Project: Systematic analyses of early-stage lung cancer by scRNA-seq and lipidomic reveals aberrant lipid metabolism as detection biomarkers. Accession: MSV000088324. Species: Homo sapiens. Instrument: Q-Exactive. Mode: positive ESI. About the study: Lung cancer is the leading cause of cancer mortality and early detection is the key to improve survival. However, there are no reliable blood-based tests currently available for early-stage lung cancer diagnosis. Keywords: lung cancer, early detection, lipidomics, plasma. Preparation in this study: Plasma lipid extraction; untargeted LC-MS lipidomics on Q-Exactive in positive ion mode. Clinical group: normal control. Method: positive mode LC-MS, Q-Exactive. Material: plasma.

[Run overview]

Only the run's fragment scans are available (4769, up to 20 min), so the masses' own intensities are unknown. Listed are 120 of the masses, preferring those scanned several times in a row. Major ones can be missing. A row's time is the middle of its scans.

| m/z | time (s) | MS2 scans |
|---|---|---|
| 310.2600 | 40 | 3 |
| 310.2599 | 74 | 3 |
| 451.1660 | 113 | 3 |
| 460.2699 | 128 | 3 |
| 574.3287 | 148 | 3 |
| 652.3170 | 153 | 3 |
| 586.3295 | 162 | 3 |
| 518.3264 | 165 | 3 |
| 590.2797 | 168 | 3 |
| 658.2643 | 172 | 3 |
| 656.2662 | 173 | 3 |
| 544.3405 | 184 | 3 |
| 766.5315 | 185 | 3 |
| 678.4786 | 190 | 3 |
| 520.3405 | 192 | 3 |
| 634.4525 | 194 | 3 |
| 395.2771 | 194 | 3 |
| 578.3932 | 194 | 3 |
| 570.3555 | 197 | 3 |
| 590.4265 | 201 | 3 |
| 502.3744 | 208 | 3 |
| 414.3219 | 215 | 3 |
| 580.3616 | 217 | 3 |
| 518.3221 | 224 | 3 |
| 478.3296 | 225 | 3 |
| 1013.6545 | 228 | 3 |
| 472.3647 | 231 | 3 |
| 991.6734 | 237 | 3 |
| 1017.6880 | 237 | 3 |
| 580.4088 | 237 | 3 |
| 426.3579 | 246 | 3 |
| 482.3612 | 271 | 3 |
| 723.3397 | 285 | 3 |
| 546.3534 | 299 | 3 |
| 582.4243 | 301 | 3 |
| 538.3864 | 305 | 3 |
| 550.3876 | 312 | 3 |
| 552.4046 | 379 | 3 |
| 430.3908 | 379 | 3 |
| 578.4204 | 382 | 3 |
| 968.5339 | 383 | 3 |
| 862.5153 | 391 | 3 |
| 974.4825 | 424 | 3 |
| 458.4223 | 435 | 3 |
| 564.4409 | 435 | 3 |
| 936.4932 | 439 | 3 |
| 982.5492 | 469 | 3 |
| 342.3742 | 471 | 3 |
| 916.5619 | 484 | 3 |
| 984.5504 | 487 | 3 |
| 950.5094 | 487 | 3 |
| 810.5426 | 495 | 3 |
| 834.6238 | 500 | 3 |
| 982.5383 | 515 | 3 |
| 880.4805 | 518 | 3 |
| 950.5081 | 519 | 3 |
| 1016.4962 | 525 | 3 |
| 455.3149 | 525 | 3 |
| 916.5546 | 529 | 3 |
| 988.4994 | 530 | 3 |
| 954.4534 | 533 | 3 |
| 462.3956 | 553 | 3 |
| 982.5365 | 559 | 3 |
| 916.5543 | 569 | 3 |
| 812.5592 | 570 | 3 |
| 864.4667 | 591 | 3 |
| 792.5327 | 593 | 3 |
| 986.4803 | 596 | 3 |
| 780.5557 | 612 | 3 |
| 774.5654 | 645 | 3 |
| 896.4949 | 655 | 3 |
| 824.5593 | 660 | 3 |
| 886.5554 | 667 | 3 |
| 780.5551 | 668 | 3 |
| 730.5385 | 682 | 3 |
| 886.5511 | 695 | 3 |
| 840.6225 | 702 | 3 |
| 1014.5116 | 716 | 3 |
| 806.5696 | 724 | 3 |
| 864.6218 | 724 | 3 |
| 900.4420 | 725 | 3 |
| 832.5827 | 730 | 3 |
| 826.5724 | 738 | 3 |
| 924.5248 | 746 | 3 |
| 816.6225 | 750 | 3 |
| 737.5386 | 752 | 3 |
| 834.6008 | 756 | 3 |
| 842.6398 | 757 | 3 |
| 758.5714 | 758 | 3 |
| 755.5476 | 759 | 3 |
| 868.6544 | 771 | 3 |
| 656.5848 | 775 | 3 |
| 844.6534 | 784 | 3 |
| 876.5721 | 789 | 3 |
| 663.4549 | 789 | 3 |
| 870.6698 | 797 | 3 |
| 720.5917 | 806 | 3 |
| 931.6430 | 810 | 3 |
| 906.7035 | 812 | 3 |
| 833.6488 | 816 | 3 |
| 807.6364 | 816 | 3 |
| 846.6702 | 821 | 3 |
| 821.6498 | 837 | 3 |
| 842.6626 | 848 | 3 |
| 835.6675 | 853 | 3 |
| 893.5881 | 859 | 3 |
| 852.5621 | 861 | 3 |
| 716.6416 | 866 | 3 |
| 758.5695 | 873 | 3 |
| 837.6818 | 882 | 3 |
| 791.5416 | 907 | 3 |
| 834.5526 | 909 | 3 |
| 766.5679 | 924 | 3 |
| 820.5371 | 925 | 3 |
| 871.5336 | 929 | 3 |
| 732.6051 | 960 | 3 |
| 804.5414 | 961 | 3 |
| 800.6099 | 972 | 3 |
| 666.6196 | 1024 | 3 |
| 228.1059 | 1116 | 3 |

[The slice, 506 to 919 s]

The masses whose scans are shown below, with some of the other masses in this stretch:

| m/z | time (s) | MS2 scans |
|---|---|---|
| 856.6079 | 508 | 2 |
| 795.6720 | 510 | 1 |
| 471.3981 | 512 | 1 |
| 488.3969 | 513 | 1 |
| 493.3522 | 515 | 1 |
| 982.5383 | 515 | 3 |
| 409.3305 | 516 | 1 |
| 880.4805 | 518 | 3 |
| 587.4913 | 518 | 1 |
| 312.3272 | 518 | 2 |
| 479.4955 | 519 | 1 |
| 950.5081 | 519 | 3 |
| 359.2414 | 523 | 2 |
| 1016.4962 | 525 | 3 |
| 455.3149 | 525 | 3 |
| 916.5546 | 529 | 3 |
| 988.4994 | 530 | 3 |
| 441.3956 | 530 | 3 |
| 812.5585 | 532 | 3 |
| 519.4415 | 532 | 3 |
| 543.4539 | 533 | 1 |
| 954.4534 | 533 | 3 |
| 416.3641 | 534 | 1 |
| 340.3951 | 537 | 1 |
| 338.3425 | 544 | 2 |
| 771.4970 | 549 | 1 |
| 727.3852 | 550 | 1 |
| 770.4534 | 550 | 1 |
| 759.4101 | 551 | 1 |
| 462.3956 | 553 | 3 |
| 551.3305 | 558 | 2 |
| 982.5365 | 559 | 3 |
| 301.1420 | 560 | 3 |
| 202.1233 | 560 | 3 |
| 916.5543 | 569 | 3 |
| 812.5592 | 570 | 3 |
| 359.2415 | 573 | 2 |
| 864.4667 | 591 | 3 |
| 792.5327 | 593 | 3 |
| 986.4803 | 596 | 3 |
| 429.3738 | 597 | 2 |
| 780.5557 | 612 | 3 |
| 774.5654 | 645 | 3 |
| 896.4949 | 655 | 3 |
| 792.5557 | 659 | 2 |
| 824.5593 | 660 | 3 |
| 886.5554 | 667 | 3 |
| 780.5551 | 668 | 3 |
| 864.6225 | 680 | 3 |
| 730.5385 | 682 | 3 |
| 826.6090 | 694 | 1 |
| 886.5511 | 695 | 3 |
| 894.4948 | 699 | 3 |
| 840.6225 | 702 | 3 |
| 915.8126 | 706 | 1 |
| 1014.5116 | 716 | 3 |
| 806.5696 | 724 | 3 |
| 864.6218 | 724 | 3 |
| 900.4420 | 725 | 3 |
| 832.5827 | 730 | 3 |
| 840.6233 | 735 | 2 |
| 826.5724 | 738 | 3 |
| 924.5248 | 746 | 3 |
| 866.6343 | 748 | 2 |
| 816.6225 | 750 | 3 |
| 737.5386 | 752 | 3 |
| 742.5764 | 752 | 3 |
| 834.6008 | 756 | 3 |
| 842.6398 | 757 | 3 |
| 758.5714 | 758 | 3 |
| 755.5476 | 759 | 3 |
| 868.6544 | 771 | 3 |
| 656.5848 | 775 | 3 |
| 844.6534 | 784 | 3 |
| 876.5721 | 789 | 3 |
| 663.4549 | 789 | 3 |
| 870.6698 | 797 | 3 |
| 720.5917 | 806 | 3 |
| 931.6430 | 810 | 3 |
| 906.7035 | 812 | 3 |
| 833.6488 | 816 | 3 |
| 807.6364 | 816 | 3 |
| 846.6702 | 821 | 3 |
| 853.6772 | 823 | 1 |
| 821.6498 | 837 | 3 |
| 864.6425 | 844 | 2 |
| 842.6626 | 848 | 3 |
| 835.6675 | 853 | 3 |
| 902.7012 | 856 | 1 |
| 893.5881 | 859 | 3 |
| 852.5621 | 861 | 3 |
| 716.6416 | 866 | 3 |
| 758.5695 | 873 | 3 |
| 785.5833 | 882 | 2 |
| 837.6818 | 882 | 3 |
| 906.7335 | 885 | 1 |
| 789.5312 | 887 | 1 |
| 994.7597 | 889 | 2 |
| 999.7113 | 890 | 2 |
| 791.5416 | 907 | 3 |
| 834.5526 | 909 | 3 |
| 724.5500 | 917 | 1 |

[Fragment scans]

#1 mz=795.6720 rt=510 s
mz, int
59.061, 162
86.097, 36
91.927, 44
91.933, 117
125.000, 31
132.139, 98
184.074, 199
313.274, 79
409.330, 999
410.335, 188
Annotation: By mass alone: 132.139 C7H18NO+, 59.061 C2H7N2+.

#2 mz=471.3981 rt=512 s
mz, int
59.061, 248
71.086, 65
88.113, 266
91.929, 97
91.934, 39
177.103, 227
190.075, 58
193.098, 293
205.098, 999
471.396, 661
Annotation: By mass alone: 88.113 C5H14N+, 71.086 C5H11+, 59.061 C2H7N2+. Formula candidates: C30H51N2O2+ 0.15.

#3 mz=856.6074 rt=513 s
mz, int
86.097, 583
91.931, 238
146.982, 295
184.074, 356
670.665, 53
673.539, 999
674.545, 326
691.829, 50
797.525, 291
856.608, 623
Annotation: Likely formula C45H88NO10P ([M+Na]+, ion C45H88NNaO10P+). Another ion of the same compound would help confirm this.
Peak formulas, by exact mass: 86.097 = C5H12N+ | 146.982 = C2H5NaO4P+ | 856.608 = C45H88NNaO10P+ (precursor)

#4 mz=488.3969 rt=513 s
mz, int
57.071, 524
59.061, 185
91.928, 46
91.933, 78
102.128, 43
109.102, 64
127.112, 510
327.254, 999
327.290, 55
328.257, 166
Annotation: Tentative composition C27H54NO6+.
Peak formulas, by exact mass: 57.071 = C4H9+ | 109.102 = C8H13+ | 127.112 = C8H15O+ | 327.254 = C19H35O4+ | 327.290 = C20H39O3+

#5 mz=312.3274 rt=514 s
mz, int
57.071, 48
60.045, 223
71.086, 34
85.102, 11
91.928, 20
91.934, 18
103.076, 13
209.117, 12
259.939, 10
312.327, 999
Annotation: Tentative composition C20H42NO+. A better scan would help confirm this.
Possible structures for C20H41NO [M+H]+ (probability): N-octadecylacetamide, CCCCCCCCCCCCCCCCCCNC(C)=O (7%) | 4-hexadecylmorpholine, CCCCCCCCCCCCCCCCN1CCOCC1 (4%) | other (89%)
Peak formulas, by exact mass: 57.071 = C4H9+ | 60.045 = C2H6NO+ | 71.086 = C5H11+ | 85.102 = C6H13+ | 312.327 = C20H42NO+ (precursor)

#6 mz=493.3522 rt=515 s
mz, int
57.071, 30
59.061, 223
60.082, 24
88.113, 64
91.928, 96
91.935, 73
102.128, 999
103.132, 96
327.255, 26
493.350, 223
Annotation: Composition C27H50NaO6+; not identified further. A better scan would help confirm this. Much of the strong signal is not assigned to this ion.

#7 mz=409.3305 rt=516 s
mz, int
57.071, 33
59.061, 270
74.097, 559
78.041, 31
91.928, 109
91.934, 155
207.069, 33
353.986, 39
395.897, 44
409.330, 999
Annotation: By mass alone: 74.097 C4H12N+, 59.061 C2H7N2+, 57.071 C4H9+.

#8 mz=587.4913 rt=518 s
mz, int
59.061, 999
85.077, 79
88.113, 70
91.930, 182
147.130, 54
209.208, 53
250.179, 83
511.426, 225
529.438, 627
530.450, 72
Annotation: By mass alone: 88.113 C5H14N+, 85.077 C4H9N2+, 59.061 C2H7N2+.

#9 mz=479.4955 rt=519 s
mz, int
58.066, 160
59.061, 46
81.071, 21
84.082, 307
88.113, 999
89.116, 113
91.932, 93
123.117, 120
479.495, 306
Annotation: Tentative composition C31H63N2O+.
Peak formulas, by exact mass: 58.066 = C3H8N+ | 59.061 = C2H7N2+ | 84.082 = C5H10N+ | 88.113 = C5H14N+ | 123.117 = C9H15+ | 479.495 = C31H63N2O+ (precursor)

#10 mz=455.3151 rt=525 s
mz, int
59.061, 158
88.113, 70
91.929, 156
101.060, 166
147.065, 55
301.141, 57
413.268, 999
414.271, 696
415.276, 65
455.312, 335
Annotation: Tentative composition C27H44NaO4+.
Possible structures for C27H44O4 [M+Na]+ (probability): 1-O-hexadecyl 2-O-propan-2-yl benzene-1,2-dicarboxylate, CCCCCCCCCCCCCCCCOC(=O)c1ccccc1C(=O)OC(C)C (29%) | other (71%)
Peak formulas, by exact mass: 101.060 = C5H9O2+ | 147.065 = C6H11O4+ | 301.141 = C16H22NaO4+ | 413.268 = C24H38NaO4+ (C3H6 lost) | 455.312 = C27H44NaO4+ (precursor)

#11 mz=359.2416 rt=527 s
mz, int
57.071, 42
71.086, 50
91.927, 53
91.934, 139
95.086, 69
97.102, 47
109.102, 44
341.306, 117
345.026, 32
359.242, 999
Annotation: Composition C17H36NaO6+; not identified further. Another ion of the same compound would help confirm this.

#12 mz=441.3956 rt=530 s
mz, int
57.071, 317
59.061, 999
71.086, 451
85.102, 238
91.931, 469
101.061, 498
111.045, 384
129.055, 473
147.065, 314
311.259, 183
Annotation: Likely formula C27H52O4 ([M+H]+, ion C27H53O4+). Likely class: Fatty Acyls.
Possible structures for C27H52O4 [M+H]+ (probability): CCCCCCCCCCCCCOC(=O)CCCCC(=O)OCCCCCCCC (in silico) (14%) | other (86%)
Peak formulas, by exact mass: 57.071 = C4H9+ | 71.086 = C5H11+ | 85.102 = C6H13+ | 101.061 = C5H9O2+ | 111.045 = C6H7O2+ | 129.055 = C6H9O3+ | 147.065 = C6H11O4+ | 311.259 = C19H35O3+

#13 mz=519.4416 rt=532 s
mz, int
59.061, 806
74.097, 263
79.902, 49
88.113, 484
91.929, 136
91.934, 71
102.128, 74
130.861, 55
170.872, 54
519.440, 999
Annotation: Composition C31H60NaO4+; not identified further. Another ion of the same compound would help confirm this. Much of the strong signal is not assigned to this ion.

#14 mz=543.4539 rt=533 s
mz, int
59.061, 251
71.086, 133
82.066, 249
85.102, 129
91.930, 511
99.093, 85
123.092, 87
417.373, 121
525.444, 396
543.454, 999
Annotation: Losses from the precursor: H2O to 525.444. By mass alone: 99.093 C5H11N2+, 85.102 C6H13+, 82.066 C5H8N+, 71.086 C5H11+, 59.061 C2H7N2+.

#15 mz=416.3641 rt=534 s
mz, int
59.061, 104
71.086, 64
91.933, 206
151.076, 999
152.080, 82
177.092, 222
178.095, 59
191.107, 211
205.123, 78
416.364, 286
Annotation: By mass alone: 71.086 C5H11+, 59.061 C2H7N2+. Formula candidates: C26H46N3O+ 0.47.

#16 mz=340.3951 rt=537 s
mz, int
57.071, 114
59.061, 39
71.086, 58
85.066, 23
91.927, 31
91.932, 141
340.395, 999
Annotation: By mass alone: 71.086 C5H11+, 59.061 C2H7N2+, 57.071 C4H9+.

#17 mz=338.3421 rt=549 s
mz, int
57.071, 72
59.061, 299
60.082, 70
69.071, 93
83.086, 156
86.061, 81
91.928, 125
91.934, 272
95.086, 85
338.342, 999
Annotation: Composition C22H44NO+; not identified further. A better scan would help confirm this.

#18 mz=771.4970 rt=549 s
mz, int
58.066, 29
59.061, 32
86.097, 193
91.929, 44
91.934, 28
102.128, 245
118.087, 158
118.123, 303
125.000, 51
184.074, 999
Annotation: By mass alone: 118.123 C6H16NO+, 118.087 C5H12NO2+, 102.128 C6H16N+, 86.097 C5H12N+.

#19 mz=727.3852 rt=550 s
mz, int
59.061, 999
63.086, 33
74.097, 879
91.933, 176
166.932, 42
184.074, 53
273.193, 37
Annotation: By mass alone: 74.097 C4H12N+, 59.061 C2H7N2+.

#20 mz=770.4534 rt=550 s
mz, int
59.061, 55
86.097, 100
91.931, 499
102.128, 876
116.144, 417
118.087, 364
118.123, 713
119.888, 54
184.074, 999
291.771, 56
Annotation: By mass alone: 118.123 C6H16NO+, 118.087 C5H12NO2+, 116.144 C7H18N+, 102.128 C6H16N+, 86.097 C5H12N+, 59.061 C2H7N2+.

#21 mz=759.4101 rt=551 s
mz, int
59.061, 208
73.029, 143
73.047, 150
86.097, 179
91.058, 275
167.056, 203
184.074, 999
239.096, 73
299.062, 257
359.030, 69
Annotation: By mass alone: 86.097 C5H12N+, 73.029 C3H5O2+, 59.061 C2H7N2+.

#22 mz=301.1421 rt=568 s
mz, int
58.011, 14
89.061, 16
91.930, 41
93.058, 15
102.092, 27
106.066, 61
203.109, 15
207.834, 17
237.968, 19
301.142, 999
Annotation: By mass alone: 106.066 C7H8N+, 89.061 C4H9O2+. Commonly read as 89.061 (polyethylene glycol unit), though other structures fit.

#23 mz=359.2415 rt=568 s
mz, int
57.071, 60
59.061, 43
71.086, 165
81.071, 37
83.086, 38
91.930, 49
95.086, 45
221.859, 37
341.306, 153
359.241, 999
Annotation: Composition C17H36NaO6+; not identified further. Another ion of the same compound would help confirm this.

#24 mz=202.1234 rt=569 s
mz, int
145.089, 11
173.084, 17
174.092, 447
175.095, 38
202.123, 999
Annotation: Tentatively 6-ethoxy-2,4-dimethylquinoline, CCOc1ccc2nc(C)cc(C)c2c1 (C13H15NO, [M+H]+). Likely class: Quinolines and derivatives.
Possible structures for C13H15NO [M+H]+ (probability): 6-ethoxy-2,4-dimethylquinoline, CCOc1ccc2nc(C)cc(C)c2c1 (67%) | other (33%)
Peak formulas, by exact mass: 174.092 = C11H12NO+ (C2H4 lost) | 202.123 = C13H16NO+ (precursor)

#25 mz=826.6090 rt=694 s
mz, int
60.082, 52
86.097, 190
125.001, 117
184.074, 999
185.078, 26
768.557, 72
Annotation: By mass alone: 86.097 C5H12N+, 60.082 C3H10N+.

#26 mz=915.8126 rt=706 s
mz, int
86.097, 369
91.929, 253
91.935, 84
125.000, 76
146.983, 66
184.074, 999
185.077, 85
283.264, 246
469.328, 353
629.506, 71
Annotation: By mass alone: 86.097 C5H12N+.

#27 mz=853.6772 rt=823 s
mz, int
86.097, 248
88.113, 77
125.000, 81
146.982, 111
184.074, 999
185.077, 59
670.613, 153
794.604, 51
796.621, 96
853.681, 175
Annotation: By mass alone: 88.113 C5H14N+, 86.097 C5H12N+.

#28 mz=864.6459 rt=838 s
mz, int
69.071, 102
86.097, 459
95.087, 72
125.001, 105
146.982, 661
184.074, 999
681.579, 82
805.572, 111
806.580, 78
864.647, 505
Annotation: Tentative composition C48H92NNaO8P+. Likely class: Glycerophospholipids.
Peak formulas, by exact mass: 69.071 = C5H9+ | 86.097 = C5H12N+ | 95.087 = C7H11+ | 146.982 = C2H5NaO4P+ | 805.572 = C45H83NaO8P+ (C3H9N lost) | 864.647 = C48H92NNaO8P+ (precursor)

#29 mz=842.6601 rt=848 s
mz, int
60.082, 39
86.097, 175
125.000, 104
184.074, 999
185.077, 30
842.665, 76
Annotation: Level 3: PC 40:2 | C48H92NO8P | [M+H]+.
Peak formulas, by exact mass: 86.097 = C5H12N+ | 125.000 = C2H6O4P+ | 842.665 = C48H93NO8P+ (precursor)

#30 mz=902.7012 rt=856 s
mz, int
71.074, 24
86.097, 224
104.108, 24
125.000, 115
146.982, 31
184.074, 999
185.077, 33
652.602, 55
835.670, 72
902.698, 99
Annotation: Likely formula C54H96NO7P ([M+H]+, ion C54H97NO7P+).
Peak formulas, by exact mass: 86.097 = C5H12N+ | 125.000 = C2H6O4P+ | 835.670 = C50H92O7P+ (C4H5N lost) | 902.698 = C54H97NO7P+ (precursor)

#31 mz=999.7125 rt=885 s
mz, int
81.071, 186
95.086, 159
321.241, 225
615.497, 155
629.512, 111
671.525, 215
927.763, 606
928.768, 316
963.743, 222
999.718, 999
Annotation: Losses from the precursor: HCl to 963.743. By mass alone: 95.086 C7H11+, 81.071 C6H9+.

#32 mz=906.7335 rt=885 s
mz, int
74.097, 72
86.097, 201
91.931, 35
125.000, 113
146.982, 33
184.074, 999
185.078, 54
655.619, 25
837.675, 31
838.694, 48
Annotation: Likely formula C54H100NO7P ([M+H]+, ion C54H101NO7P+).
Peak formulas, by exact mass: 74.097 = C4H12N+ | 86.097 = C5H12N+ | 125.000 = C2H6O4P+

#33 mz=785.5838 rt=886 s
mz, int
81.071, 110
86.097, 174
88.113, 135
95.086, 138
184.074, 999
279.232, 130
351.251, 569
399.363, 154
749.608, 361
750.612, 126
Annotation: Tentatively the lipid PC 36:3 (C44H82NO8P, [M+H]+). What was isolated is the M+1 isotope of that ion.

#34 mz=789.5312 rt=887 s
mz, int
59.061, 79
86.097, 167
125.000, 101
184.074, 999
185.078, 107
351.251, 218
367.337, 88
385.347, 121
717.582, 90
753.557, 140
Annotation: Losses from the precursor: HCl to 753.557. By mass alone: 86.097 C5H12N+, 59.061 C2H7N2+.

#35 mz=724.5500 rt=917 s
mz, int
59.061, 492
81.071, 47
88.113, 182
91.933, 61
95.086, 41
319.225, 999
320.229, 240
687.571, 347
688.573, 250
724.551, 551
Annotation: Losses from the precursor: HCl to 688.573. By mass alone: 88.113 C5H14N+, 59.061 C2H7N2+.

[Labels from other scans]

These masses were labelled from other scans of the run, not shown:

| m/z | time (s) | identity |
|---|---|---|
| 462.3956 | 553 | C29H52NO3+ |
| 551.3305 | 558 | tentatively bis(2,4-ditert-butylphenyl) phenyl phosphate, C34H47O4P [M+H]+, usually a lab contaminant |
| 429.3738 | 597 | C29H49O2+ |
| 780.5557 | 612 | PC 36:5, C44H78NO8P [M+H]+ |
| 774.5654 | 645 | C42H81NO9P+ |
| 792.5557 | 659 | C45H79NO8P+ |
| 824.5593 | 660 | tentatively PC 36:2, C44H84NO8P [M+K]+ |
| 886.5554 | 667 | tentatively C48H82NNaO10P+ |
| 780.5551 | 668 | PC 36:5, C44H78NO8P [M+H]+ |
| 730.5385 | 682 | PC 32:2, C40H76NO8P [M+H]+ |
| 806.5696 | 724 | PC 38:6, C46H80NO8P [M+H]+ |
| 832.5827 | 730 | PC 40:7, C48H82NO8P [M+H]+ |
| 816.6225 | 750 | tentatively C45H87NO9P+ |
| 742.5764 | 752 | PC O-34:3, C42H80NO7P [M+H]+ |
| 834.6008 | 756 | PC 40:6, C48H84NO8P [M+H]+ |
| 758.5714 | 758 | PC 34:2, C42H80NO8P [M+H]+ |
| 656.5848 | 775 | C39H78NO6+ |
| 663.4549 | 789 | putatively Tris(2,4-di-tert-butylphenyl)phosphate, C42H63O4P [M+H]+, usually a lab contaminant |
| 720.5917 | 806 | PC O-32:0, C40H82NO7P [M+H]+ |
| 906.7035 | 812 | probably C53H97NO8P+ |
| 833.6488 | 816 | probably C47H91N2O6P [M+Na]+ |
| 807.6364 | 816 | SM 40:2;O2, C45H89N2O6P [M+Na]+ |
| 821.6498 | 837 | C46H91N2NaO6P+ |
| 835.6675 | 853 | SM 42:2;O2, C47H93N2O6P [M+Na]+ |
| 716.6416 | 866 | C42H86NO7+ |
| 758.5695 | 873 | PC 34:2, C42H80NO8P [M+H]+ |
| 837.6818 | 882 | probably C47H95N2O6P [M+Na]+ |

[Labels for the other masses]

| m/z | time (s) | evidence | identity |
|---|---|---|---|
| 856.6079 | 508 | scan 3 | probably C45H88NO10P [M+Na]+ |
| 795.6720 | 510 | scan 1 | no label |
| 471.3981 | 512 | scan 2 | no label |
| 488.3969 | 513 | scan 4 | tentatively C27H54NO6+ |
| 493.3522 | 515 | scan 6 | probably C27H50NaO6+ (the spectrum may be mixed) |
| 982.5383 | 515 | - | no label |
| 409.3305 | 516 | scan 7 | no label |
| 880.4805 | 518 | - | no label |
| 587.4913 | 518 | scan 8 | no label |
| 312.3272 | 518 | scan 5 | tentatively C20H42NO+ |
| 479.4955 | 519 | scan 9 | tentatively C31H63N2O+ |
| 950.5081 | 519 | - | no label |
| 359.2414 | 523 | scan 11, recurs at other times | probably C17H36NaO6+ (perhaps background, or a peak's tail) |
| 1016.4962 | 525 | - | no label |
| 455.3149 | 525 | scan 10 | tentatively C27H44NaO4+ |
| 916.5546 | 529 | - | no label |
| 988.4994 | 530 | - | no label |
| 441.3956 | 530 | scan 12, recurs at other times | probably C27H52O4 [M+H]+ (perhaps background, or a peak's tail) |
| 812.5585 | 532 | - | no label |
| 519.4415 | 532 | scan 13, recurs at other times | probably C31H60NaO4+ (the spectrum may be mixed) (perhaps background, or a peak's tail) |
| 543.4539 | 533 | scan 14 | no label |
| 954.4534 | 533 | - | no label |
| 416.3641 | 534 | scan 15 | no label |
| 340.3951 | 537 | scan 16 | no label |
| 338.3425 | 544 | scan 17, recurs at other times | probably C22H44NO+ (perhaps background, or a peak's tail) |
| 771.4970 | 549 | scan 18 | no label |
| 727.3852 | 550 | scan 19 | no label |
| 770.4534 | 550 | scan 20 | no label |
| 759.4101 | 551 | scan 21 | no label |
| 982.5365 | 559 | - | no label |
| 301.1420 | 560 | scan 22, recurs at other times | no label (perhaps background, or a peak's tail) |
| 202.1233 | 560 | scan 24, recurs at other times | tentatively 6-ethoxy-2,4-dimethylquinoline, C13H15NO [M+H]+ (perhaps background, or a peak's tail) |
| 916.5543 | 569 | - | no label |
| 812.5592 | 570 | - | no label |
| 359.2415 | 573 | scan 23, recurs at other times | probably C17H36NaO6+ (perhaps background, or a peak's tail) |
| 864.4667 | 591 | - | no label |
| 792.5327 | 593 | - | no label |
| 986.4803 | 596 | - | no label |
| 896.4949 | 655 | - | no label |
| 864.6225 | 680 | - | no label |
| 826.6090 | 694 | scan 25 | no label |
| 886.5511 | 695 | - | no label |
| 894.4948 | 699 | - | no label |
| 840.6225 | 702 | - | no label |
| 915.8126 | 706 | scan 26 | no label |
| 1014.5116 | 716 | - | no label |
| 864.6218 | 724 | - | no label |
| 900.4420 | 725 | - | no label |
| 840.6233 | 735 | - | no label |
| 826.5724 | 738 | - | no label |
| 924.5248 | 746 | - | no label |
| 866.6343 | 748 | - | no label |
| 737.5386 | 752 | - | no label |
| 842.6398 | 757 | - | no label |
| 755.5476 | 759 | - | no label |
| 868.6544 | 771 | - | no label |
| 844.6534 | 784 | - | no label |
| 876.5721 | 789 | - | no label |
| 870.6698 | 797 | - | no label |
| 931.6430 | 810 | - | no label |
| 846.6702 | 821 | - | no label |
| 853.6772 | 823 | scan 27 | no label |
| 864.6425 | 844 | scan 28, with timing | probably [M+Na]+ of the molecule that gives 842.6626 (PC 40:2) |
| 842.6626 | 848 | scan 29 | PC 40:2, C48H92NO8P [M+H]+ |
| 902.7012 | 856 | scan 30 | probably C54H96NO7P [M+H]+ |
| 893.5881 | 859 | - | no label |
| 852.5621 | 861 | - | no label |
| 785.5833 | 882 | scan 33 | perhaps an isotope peak of C44H83NO8P+ |
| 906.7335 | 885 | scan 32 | probably C54H100NO7P [M+H]+ |
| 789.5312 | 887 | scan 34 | no label |
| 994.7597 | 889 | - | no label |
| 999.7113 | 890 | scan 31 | no label |
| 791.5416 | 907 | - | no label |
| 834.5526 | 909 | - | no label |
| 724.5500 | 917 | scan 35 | no label |

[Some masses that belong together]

- At 848 s, 2 masses probably come from one molecule, PC 40:2 (C48H92NO8P): 842.6626 [M+H]+ and 864.6425 [M+Na]+.